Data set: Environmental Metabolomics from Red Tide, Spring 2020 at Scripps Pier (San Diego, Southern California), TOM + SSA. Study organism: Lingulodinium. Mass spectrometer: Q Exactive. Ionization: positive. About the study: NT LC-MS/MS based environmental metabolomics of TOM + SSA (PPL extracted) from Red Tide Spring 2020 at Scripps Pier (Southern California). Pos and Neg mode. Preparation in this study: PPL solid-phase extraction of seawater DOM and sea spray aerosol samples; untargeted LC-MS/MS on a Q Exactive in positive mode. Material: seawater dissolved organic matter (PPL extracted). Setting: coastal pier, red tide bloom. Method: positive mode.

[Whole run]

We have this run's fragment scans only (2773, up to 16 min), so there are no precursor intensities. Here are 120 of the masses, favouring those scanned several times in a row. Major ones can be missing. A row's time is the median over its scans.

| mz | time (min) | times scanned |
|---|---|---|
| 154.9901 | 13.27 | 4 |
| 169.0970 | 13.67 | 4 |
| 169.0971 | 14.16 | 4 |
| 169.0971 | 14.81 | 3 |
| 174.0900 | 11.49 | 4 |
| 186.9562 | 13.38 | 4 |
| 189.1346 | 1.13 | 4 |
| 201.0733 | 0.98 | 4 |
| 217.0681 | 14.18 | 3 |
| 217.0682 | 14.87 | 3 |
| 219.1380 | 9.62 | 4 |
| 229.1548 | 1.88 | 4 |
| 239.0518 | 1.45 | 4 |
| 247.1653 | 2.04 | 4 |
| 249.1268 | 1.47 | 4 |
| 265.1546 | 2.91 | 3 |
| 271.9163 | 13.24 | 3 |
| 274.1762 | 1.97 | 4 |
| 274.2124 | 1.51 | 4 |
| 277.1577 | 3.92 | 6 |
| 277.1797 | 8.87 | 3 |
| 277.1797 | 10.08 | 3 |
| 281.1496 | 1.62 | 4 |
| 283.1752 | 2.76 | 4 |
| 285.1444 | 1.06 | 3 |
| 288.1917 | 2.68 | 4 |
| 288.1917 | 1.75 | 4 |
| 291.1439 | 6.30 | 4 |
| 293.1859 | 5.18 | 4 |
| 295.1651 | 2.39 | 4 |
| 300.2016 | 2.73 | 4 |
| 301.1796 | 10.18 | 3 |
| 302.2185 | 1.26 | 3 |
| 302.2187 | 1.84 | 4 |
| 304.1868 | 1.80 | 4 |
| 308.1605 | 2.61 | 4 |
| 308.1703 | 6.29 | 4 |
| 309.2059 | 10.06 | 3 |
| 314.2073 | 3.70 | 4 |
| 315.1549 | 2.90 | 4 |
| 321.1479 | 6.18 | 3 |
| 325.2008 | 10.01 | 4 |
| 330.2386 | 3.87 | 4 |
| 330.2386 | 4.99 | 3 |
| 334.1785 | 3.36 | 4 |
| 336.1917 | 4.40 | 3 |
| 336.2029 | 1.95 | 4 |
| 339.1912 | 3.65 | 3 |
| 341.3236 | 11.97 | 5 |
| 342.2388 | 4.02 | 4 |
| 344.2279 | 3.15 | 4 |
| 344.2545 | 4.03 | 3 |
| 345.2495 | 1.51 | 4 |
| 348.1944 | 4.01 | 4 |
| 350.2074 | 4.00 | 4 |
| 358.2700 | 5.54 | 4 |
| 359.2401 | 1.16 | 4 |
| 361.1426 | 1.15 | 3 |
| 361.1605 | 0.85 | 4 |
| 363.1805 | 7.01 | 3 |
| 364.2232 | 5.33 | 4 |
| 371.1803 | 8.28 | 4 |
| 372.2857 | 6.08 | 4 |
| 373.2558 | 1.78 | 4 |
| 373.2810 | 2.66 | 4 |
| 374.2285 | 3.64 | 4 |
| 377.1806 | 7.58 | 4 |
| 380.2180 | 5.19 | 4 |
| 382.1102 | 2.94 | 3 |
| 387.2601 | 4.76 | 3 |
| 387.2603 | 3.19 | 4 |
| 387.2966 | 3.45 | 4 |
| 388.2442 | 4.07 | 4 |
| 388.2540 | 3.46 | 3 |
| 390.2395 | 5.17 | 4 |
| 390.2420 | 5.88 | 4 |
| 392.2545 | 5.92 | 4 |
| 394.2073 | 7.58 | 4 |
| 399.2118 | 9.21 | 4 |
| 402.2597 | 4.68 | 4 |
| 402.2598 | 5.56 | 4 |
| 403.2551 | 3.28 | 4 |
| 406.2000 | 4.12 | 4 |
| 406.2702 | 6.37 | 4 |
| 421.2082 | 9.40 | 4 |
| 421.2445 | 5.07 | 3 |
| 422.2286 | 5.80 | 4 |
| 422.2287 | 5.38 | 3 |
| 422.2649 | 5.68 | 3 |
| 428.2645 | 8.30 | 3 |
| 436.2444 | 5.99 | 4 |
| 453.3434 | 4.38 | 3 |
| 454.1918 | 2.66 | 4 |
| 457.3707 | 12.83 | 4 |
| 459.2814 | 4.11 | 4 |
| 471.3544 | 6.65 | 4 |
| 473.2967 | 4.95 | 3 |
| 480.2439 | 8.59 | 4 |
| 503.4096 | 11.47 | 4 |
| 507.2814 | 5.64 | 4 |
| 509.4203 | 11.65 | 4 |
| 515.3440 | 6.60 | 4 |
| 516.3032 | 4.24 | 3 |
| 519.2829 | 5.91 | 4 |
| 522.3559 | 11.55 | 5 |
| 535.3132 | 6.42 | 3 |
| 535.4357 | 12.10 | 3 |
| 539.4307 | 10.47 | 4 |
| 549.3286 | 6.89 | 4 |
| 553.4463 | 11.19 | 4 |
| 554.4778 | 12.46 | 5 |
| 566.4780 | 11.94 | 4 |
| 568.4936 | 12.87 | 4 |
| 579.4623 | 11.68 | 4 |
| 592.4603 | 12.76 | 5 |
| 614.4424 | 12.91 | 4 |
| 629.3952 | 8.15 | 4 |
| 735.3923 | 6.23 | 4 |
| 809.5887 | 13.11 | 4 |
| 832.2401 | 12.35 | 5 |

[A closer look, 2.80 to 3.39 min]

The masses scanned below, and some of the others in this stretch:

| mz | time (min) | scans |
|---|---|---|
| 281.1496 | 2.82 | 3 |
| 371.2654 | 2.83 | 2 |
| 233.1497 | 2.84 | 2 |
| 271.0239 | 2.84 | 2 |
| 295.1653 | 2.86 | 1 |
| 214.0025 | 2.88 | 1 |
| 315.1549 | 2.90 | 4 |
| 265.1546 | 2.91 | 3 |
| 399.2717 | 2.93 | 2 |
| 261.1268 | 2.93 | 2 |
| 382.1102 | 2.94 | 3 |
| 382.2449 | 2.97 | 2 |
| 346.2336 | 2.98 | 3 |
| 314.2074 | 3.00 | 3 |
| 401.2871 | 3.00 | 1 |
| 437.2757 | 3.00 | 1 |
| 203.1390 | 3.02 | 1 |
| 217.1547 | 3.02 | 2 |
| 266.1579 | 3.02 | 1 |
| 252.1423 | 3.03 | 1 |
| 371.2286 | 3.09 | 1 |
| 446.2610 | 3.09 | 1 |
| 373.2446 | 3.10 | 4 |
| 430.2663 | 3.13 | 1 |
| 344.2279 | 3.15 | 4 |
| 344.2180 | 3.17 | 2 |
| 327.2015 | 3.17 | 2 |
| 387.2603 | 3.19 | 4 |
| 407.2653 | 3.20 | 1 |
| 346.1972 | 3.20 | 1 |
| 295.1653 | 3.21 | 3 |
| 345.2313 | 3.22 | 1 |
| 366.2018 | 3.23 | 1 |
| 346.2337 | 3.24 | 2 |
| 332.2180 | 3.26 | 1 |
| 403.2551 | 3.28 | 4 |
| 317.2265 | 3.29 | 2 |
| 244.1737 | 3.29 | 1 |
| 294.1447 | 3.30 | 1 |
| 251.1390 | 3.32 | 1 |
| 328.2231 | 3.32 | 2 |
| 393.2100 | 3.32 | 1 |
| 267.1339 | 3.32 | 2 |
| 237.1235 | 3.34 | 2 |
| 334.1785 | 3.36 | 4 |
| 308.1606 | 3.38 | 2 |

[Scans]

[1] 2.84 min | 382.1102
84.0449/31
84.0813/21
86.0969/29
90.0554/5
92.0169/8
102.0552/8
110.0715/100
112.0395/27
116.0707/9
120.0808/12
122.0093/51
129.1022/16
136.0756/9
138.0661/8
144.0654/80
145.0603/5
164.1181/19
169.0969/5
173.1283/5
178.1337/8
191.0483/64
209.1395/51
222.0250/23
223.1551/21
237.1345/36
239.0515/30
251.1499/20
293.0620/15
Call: Best ion formula, uncertain: C13H24N3O6S2+. Estimated probability 0.59.
Assigned peaks:
293.0620 C10H17N2O4S2+ (C3H7NO2 lost)
251.1499 C11H23O6+
239.0515 C7H15N2O3S2+
237.1345 C10H21O6+
223.1551 C10H23O5+
222.0250 C7H12NO3S2+
209.1395 C9H21O5+
191.0483 C6H11N2O3S+
178.1337 C10H16N3+
173.1283 C8H17N2O2+
169.0969 C8H13N2O2+
164.1181 C9H14N3+
145.0603 C5H9N2O3+
144.0654 C6H10NO3+
138.0661 C6H8N3O+
136.0756 C8H10NO+
129.1022 C6H13N2O+
116.0707 C5H10NO2+
112.0395 C5H6NO2+
110.0715 C5H8N3+
102.0552 C4H8NO2+
92.0169 C2H6NOS+
90.0554 C3H8NO2+
86.0969 C5H12N+
84.0813 C5H10N+
84.0449 C4H6NO+

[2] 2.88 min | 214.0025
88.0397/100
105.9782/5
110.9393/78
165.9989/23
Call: Neutral losses: CH4S to 165.9989. By mass alone: 88.0397 C3H6NO2+. Candidate ion formulas, none certain: C4H10NO5P2+ 0.16. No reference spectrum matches.

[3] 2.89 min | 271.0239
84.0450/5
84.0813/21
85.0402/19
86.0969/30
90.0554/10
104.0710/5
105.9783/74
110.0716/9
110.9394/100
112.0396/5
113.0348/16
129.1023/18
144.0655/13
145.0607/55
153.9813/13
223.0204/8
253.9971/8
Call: C7H15N2O3S3+; most likely C7H14N2O3S3 as [M+H]+. No structure assigned. Estimated probability 0.92. Likely class: Carboxylic acids and derivatives.
Assigned peaks:
253.9971 C7H12NO3S3+ (NH3 lost)
223.0204 C6H11N2O3S2+ (CH4S lost)
153.9813 C3H8NS3+
145.0607 C5H9N2O3+
144.0655 C6H10NO3+
129.1023 C6H13N2O+
113.0348 C4H5N2O2+
112.0396 C5H6NO2+
105.9783 C2H4NS2+
104.0710 C4H10NO2+
90.0554 C3H8NO2+
86.0969 C5H12N+
85.0402 C3H5N2O+
84.0813 C5H10N+
84.0450 C4H6NO+
Structure candidates for C7H14N2O3S3 [M+H]+, most likely first:
COC(=O)CNC(=O)C(N)CSSSC (in silico), p=0.08
CSSSCC(N)C(=O)NC(C)C(=O)O (in silico), p=0.04
other, p=0.88

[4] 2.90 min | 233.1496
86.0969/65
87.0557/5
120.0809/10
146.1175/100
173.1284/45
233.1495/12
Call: C10H21N2O4+; most likely C10H20N2O4 as [M+H]+. No structure assigned. Estimated probability 0.97. Likely class: Carboxylic acids and derivatives.
Assigned peaks:
233.1495 C10H21N2O4+ (precursor)
173.1284 C8H17N2O2+ (C2H4O2 lost)
146.1175 C7H16NO2+ (C3H5NO2 lost)
87.0557 C3H7N2O+
86.0969 C5H12N+
Structure candidates for C10H20N2O4 [M+H]+, most likely first:
CCC(C)C(NC(=O)C(N)CO)C(=O)OC (in silico), p=0.12
other, p=0.88

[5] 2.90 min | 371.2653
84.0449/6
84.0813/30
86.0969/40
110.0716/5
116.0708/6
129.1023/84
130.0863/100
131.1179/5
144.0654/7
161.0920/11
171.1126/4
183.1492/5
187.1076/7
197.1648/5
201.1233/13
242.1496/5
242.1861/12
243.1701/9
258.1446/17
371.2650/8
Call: C18H35N4O4+; most likely C18H34N4O4 as [M+H]+. No structure assigned. Estimated probability 0.97.
Assigned peaks:
371.2650 C18H35N4O4+ (precursor)
258.1446 C11H20N3O4+
243.1701 C12H23N2O3+
242.1861 C12H24N3O2+
242.1496 C11H20N3O3+
201.1233 C9H17N2O3+
197.1648 C11H21N2O+
187.1076 C8H15N2O3+
183.1492 C10H19N2O+
171.1126 C8H15N2O2+
161.0920 C6H13N2O3+
144.0654 C6H10NO3+
131.1179 C6H15N2O+
130.0863 C6H12NO2+
129.1023 C6H13N2O+
116.0708 C5H10NO2+
110.0716 C5H8N3+
86.0969 C5H12N+
84.0813 C5H10N+
84.0449 C4H6NO+

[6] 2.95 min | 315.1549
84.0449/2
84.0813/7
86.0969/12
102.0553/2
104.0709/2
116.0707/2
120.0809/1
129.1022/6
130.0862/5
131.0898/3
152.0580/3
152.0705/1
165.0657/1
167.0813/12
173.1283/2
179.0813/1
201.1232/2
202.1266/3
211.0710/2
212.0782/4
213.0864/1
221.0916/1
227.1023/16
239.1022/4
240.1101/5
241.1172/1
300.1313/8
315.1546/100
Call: Best ion formula, uncertain: C14H23N2O6+. Estimated probability 0.58.
Assigned peaks:
315.1546 C14H23N2O6+ (precursor)
300.1313 C13H20N2O6+•
240.1101 C11H16N2O4+•
239.1022 C11H15N2O4+ (C3H8O2 lost)
227.1023 C10H15N2O4+ (C4H8O2 lost)
221.0916 C11H13N2O3+
213.0864 C9H13N2O4+
211.0710 C9H11N2O4+
201.1232 C9H17N2O3+
179.0813 C9H11N2O2+
173.1283 C8H17N2O2+
167.0813 C8H11N2O2+
165.0657 C8H9N2O2+
152.0705 C8H10NO2+
152.0580 C7H8N2O2+•
130.0862 C6H12NO2+
129.1022 C6H13N2O+
116.0707 C5H10NO2+
104.0709 C4H10NO2+
102.0553 C4H8NO2+
86.0969 C5H12N+
84.0813 C5H10N+
84.0449 C4H6NO+

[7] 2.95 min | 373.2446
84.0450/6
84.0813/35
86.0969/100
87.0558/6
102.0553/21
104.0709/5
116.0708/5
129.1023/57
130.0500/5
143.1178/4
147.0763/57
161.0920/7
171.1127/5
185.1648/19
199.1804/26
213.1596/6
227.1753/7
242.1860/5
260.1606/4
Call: C17H33N4O5+; most likely C17H32N4O5 as [M+H]+. No structure assigned. Estimated probability 0.86.
Assigned peaks:
260.1606 C11H22N3O4+
242.1860 C12H24N3O2+
227.1753 C12H23N2O2+
213.1596 C11H21N2O2+
199.1804 C11H23N2O+
185.1648 C10H21N2O+
171.1127 C8H15N2O2+
161.0920 C6H13N2O3+
147.0763 C5H11N2O3+
143.1178 C7H15N2O+
130.0500 C5H8NO3+
129.1023 C6H13N2O+
116.0708 C5H10NO2+
104.0709 C4H10NO2+
102.0553 C4H8NO2+
87.0558 C3H7N2O+
86.0969 C5H12N+
84.0813 C5H10N+
84.0450 C4H6NO+

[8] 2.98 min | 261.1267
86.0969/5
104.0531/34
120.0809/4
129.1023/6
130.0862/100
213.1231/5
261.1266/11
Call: C11H21N2O3S+; most likely C11H20N2O3S as [M+H]+. No structure assigned. Estimated probability 0.90. Likely class: Carboxylic acids and derivatives.
Assigned peaks:
261.1266 C11H21N2O3S+ (precursor)
213.1231 C10H17N2O3+ (CH4S lost)
130.0862 C6H12NO2+
129.1023 C6H13N2O+
104.0531 C4H10NS+
86.0969 C5H12N+

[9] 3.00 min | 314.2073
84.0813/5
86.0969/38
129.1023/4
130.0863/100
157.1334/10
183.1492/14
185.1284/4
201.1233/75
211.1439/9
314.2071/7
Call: C15H28N3O4+; most likely C15H27N3O4 as [M+H]+. No structure assigned. Estimated probability 0.97.
Assigned peaks:
314.2071 C15H28N3O4+ (precursor)
211.1439 C11H19N2O2+
201.1233 C9H17N2O3+
185.1284 C9H17N2O2+
183.1492 C10H19N2O+
157.1334 C8H17N2O+
130.0863 C6H12NO2+
129.1023 C6H13N2O+
86.0969 C5H12N+
84.0813 C5H10N+

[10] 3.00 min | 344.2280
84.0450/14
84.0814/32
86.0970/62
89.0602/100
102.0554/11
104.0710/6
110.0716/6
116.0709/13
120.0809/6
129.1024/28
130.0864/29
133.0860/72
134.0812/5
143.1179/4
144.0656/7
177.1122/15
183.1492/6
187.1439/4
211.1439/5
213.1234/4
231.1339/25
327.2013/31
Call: Best ion formula, uncertain: C14H34NO8+. Estimated probability 0.69.
Assigned peaks:
327.2013 C14H31O8+ (NH3 lost)
177.1122 C8H17O4+
133.0860 C6H13O3+
89.0602 C4H9O2+

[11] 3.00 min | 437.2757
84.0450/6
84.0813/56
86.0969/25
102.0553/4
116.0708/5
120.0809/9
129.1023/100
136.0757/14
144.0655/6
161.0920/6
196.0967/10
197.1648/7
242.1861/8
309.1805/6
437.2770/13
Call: C22H37N4O5+; most likely C22H36N4O5 as [M+H]+. No structure assigned. Estimated probability 0.99. Likely class: Polypeptides.
Assigned peaks:
437.2770 C22H37N4O5+ (precursor)
309.1805 C16H25N2O4+
242.1861 C12H24N3O2+
197.1648 C11H21N2O+
196.0967 C10H14NO3+
161.0920 C6H13N2O3+
144.0655 C6H10NO3+
136.0757 C8H10NO+
129.1023 C6H13N2O+
116.0708 C5H10NO2+
102.0553 C4H8NO2+
86.0969 C5H12N+
84.0813 C5H10N+
84.0450 C4H6NO+
Structure candidates for C22H36N4O5 [M+H]+, most likely first:
COC(=O)C(Cc1ccc(O)cc1)NC(=O)C(CC(C)C)NC(=O)C(N)CCCCN (in silico), p=0.13
CCC(C)C(NC(=O)C(N)CCCCN)C(=O)NC(Cc1ccc(O)cc1)C(=O)OC (in silico), p=0.06
other, p=0.81

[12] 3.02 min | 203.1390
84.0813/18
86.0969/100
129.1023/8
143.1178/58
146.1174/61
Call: The ion is C9H19N2O3+. Estimated probability 1.00. Likely class: Carboxylic acids and derivatives.
Assigned peaks:
146.1174 C7H16NO2+ (C2H3NO lost)
143.1178 C7H15N2O+ (C2H4O2 lost)
129.1023 C6H13N2O+ (C3H6O2 lost)
86.0969 C5H12N+
84.0813 C5H10N+

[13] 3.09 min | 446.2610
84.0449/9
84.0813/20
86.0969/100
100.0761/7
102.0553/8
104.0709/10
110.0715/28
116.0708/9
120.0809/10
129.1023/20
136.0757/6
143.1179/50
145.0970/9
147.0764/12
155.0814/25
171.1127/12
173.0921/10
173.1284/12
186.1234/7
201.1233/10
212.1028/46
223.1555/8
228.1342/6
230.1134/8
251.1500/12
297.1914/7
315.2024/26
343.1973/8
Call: Best ion formula, uncertain: C19H36N5O7+. This spectrum alone may not be enough to confirm it. Estimated probability 0.58.
Assigned peaks:
343.1973 C15H27N4O5+
315.2024 C14H27N4O4+
297.1914 C13H29O7+
230.1134 C9H16N3O4+
228.1342 C10H18N3O3+
223.1555 C11H19N4O+
212.1028 C9H14N3O3+
201.1233 C9H17N2O3+
186.1234 C8H16N3O2+
173.1284 C8H17N2O2+
173.0921 C7H13N2O3+
171.1127 C8H15N2O2+
155.0814 C7H11N2O2+
147.0764 C5H11N2O3+
145.0970 C6H13N2O2+
143.1179 C7H15N2O+
136.0757 C8H10NO+
129.1023 C6H13N2O+
116.0708 C5H10NO2+
110.0715 C5H8N3+
104.0709 C4H10NO2+
102.0553 C4H8NO2+
100.0761 C5H10NO+
86.0969 C5H12N+
84.0813 C5H10N+
84.0449 C4H6NO+

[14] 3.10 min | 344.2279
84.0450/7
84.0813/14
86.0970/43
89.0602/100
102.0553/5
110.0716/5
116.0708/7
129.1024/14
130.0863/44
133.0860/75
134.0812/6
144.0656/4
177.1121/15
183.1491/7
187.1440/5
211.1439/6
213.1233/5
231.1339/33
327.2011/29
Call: Best ion formula, uncertain: C14H34NO8+. Estimated probability 0.57.
Assigned peaks:
327.2011 C14H31O8+ (NH3 lost)
177.1121 C8H17O4+
133.0860 C6H13O3+
89.0602 C4H9O2+

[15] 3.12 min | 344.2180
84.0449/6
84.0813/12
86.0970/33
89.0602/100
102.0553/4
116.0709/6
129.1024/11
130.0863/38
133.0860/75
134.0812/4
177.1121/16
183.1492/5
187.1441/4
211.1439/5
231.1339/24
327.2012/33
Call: C16H30N3O5+; most likely C16H29N3O5 as [M+H]+. No structure assigned. A better scan would help confirm this. Estimated probability 0.90.
Assigned peaks:
231.1339 C10H19N2O4+
211.1439 C11H19N2O2+
187.1441 C9H19N2O2+
183.1492 C10H19N2O+
177.1121 C8H17O4+
134.0812 C5H12NO3+
133.0860 C6H13O3+
130.0863 C6H12NO2+
129.1024 C6H13N2O+
116.0709 C5H10NO2+
102.0553 C4H8NO2+
89.0602 C4H9O2+
86.0970 C5H12N+
84.0813 C5H10N+
84.0449 C4H6NO+

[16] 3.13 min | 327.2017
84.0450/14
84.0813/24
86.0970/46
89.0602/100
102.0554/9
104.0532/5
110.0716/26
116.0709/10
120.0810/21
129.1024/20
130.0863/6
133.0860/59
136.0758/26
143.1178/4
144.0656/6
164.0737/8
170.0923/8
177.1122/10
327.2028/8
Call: By mass alone: 170.0923 C7H12N3O2+, 144.0656 C6H10NO3+, 136.0758 C8H10NO+, 133.0860 C6H13O3+, 130.0863 C6H12NO2+, 129.1024 C6H13N2O+, 116.0709 C5H10NO2+, 110.0716 C5H8N3+, 102.0554 C4H8NO2+, 89.0602 C4H9O2+, 86.0970 C5H12N+, 84.0813 C5H10N+, 84.0450 C4H6NO+. Formula: undetermined. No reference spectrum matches.

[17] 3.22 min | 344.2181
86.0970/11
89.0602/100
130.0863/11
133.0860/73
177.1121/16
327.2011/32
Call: C16H30N3O5+; most likely C16H29N3O5 as [M+H]+. No structure assigned. A better scan would help confirm this. Estimated probability 0.90.
Assigned peaks:
177.1121 C8H17O4+
133.0860 C6H13O3+
130.0863 C6H12NO2+
89.0602 C4H9O2+
86.0970 C5H12N+

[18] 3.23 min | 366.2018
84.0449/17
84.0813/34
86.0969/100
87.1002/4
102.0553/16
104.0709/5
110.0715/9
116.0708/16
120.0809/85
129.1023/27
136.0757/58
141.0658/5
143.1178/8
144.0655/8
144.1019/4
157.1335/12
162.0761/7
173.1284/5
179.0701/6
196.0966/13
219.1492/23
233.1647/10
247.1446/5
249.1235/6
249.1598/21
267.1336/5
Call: C18H28N3O5+; most likely C18H27N3O5 as [M+H]+. No structure assigned. Estimated probability 0.96. Likely class: Polypeptides.
Assigned peaks:
267.1336 C13H19N2O4+ (C5H9NO lost)
249.1598 C14H21N2O2+
249.1235 C13H17N2O3+
247.1446 C14H19N2O2+
233.1647 C14H21N2O+
219.1492 C13H19N2O+
196.0966 C10H14NO3+
179.0701 C10H11O3+
173.1284 C8H17N2O2+
162.0761 C6H12NO4+
157.1335 C8H17N2O+
144.1019 C7H14NO2+
144.0655 C6H10NO3+
143.1178 C7H15N2O+
141.0658 C6H9N2O2+
136.0757 C8H10NO+
129.1023 C6H13N2O+
116.0708 C5H10NO2+
110.0715 C5H8N3+
104.0709 C4H10NO2+
102.0553 C4H8NO2+
86.0969 C5H12N+
84.0813 C5H10N+
84.0449 C4H6NO+

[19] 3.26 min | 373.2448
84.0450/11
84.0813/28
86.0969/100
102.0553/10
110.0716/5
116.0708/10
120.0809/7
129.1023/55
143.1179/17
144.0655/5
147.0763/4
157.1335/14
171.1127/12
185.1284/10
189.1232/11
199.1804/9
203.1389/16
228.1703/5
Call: C17H33N4O5+; most likely C17H32N4O5 as [M+H]+. No structure assigned. Estimated probability 0.86.
Assigned peaks:
228.1703 C11H22N3O2+
203.1389 C9H19N2O3+
199.1804 C11H23N2O+
189.1232 C8H17N2O3+
185.1284 C9H17N2O2+
171.1127 C8H15N2O2+
157.1335 C8H17N2O+
147.0763 C5H11N2O3+
144.0655 C6H10NO3+
143.1179 C7H15N2O+
129.1023 C6H13N2O+
116.0708 C5H10NO2+
110.0716 C5H8N3+
102.0553 C4H8NO2+
86.0969 C5H12N+
84.0813 C5H10N+
84.0450 C4H6NO+

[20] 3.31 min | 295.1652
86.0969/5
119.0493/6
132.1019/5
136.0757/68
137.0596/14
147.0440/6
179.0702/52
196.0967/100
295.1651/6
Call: C15H23N2O4+; most likely C15H22N2O4 as [M+H]+. No structure assigned. Estimated probability 0.98. Likely class: Carboxylic acids and derivatives.
Assigned peaks:
295.1651 C15H23N2O4+ (precursor)
196.0967 C10H14NO3+ (C5H9NO lost)
179.0702 C10H11O3+
147.0440 C9H7O2+
137.0596 C8H9O2+
136.0757 C8H10NO+
132.1019 C6H14NO2+
119.0493 C8H7O+
86.0969 C5H12N+
Structure candidates for C15H22N2O4 [M+H]+, most likely first:
COC(=O)C(Cc1ccc(O)cc1)NC(=O)C(N)C(C)C, p=0.18
other, p=0.82

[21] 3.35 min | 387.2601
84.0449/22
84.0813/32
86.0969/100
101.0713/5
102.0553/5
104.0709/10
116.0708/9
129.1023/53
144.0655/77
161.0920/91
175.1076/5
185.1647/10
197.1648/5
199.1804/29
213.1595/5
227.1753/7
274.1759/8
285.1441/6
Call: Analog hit: isoleucylisoleucyllysine | CCC(C)C(N)C(=O)NC(C(=O)NC(CCCCN)C(=O)O)C(C)CC | [M+H]+ | delta +13.9793 | +O -H2. Likely C18H34N4O5, observed as [M+H]+. Most simply CH2 oxidized to a carbonyl, position undetermined. The scaffold is a hypothesis.
Assigned peaks:
274.1759 C12H24N3O4+
227.1753 C12H23N2O2+
213.1595 C11H21N2O2+
199.1804 C11H23N2O+
161.0920 C6H13N2O3+
144.0655 C6H10NO3+
129.1023 C6H13N2O+
116.0708 C5H10NO2+
102.0553 C4H8NO2+
86.0969 C5H12N+
84.0813 C5H10N+
84.0449 C4H6NO+

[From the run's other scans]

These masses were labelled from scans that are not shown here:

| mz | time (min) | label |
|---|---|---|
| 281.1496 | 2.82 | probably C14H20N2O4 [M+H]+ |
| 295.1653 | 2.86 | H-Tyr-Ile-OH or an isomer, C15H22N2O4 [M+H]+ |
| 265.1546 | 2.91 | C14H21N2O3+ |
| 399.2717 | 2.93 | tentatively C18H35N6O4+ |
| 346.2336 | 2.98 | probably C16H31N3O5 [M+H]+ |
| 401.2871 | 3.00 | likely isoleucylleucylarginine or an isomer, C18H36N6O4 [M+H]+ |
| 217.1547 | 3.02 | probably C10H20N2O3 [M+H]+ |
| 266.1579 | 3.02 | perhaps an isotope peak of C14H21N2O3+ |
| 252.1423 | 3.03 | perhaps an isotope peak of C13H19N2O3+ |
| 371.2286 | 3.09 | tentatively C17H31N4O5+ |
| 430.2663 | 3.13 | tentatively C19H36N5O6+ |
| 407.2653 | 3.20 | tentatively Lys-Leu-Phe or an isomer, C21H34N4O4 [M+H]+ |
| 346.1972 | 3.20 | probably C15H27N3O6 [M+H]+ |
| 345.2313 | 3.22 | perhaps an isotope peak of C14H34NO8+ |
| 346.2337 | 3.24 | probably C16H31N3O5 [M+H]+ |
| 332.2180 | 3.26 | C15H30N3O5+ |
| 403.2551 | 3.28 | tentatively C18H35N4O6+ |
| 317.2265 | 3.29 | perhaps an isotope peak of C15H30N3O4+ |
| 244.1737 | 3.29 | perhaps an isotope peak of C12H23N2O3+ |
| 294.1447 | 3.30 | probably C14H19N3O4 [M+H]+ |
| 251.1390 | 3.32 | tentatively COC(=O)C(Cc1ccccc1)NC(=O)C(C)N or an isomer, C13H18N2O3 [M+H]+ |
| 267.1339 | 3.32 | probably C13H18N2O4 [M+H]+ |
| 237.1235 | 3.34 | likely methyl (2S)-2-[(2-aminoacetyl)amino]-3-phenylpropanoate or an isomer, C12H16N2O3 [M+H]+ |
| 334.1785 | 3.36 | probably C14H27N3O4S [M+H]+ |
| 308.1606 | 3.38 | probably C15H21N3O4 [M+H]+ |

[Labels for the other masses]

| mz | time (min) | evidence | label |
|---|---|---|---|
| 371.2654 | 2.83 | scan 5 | probably C18H34N4O4 [M+H]+ |
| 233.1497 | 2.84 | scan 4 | probably C10H20N2O4 [M+H]+ |
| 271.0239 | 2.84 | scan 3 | probably C7H14N2O3S3 [M+H]+ |
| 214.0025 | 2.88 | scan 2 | unlabelled |
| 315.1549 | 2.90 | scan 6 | tentatively C14H23N2O6+ |
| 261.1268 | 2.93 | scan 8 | probably C11H20N2O3S [M+H]+ |
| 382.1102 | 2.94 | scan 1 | tentatively C13H24N3O6S2+ |
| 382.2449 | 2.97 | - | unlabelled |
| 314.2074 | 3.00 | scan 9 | probably C15H27N3O4 [M+H]+ |
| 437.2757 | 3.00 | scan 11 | probably C22H36N4O5 [M+H]+ |
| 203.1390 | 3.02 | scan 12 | C9H19N2O3+ |
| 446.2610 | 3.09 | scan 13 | tentatively C19H36N5O7+ |
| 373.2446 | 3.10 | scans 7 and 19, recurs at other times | probably C17H32N4O5 [M+H]+ (perhaps background, or a peak's tail) |
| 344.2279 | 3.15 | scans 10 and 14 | tentatively C14H34NO8+, in a PEG-type series, so probably a contaminant |
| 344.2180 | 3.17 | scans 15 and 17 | probably C16H29N3O5 [M+H]+ |
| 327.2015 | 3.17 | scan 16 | unlabelled |
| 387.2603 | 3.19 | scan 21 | probably C18H34N4O5 [M+H]+ |
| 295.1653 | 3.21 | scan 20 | probably C15H22N2O4 [M+H]+ |
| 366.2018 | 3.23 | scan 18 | probably C18H27N3O5 [M+H]+ |
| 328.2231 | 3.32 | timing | probably [M+H-H2O]+ of the molecule that gives 346.2337 (C16H31N3O5) |
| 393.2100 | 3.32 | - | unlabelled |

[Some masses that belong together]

- At 3.24 min, 2 masses probably come from one molecule, C16H31N3O5: 346.2337 [M+H]+ and 328.2231 [M+H-H2O]+.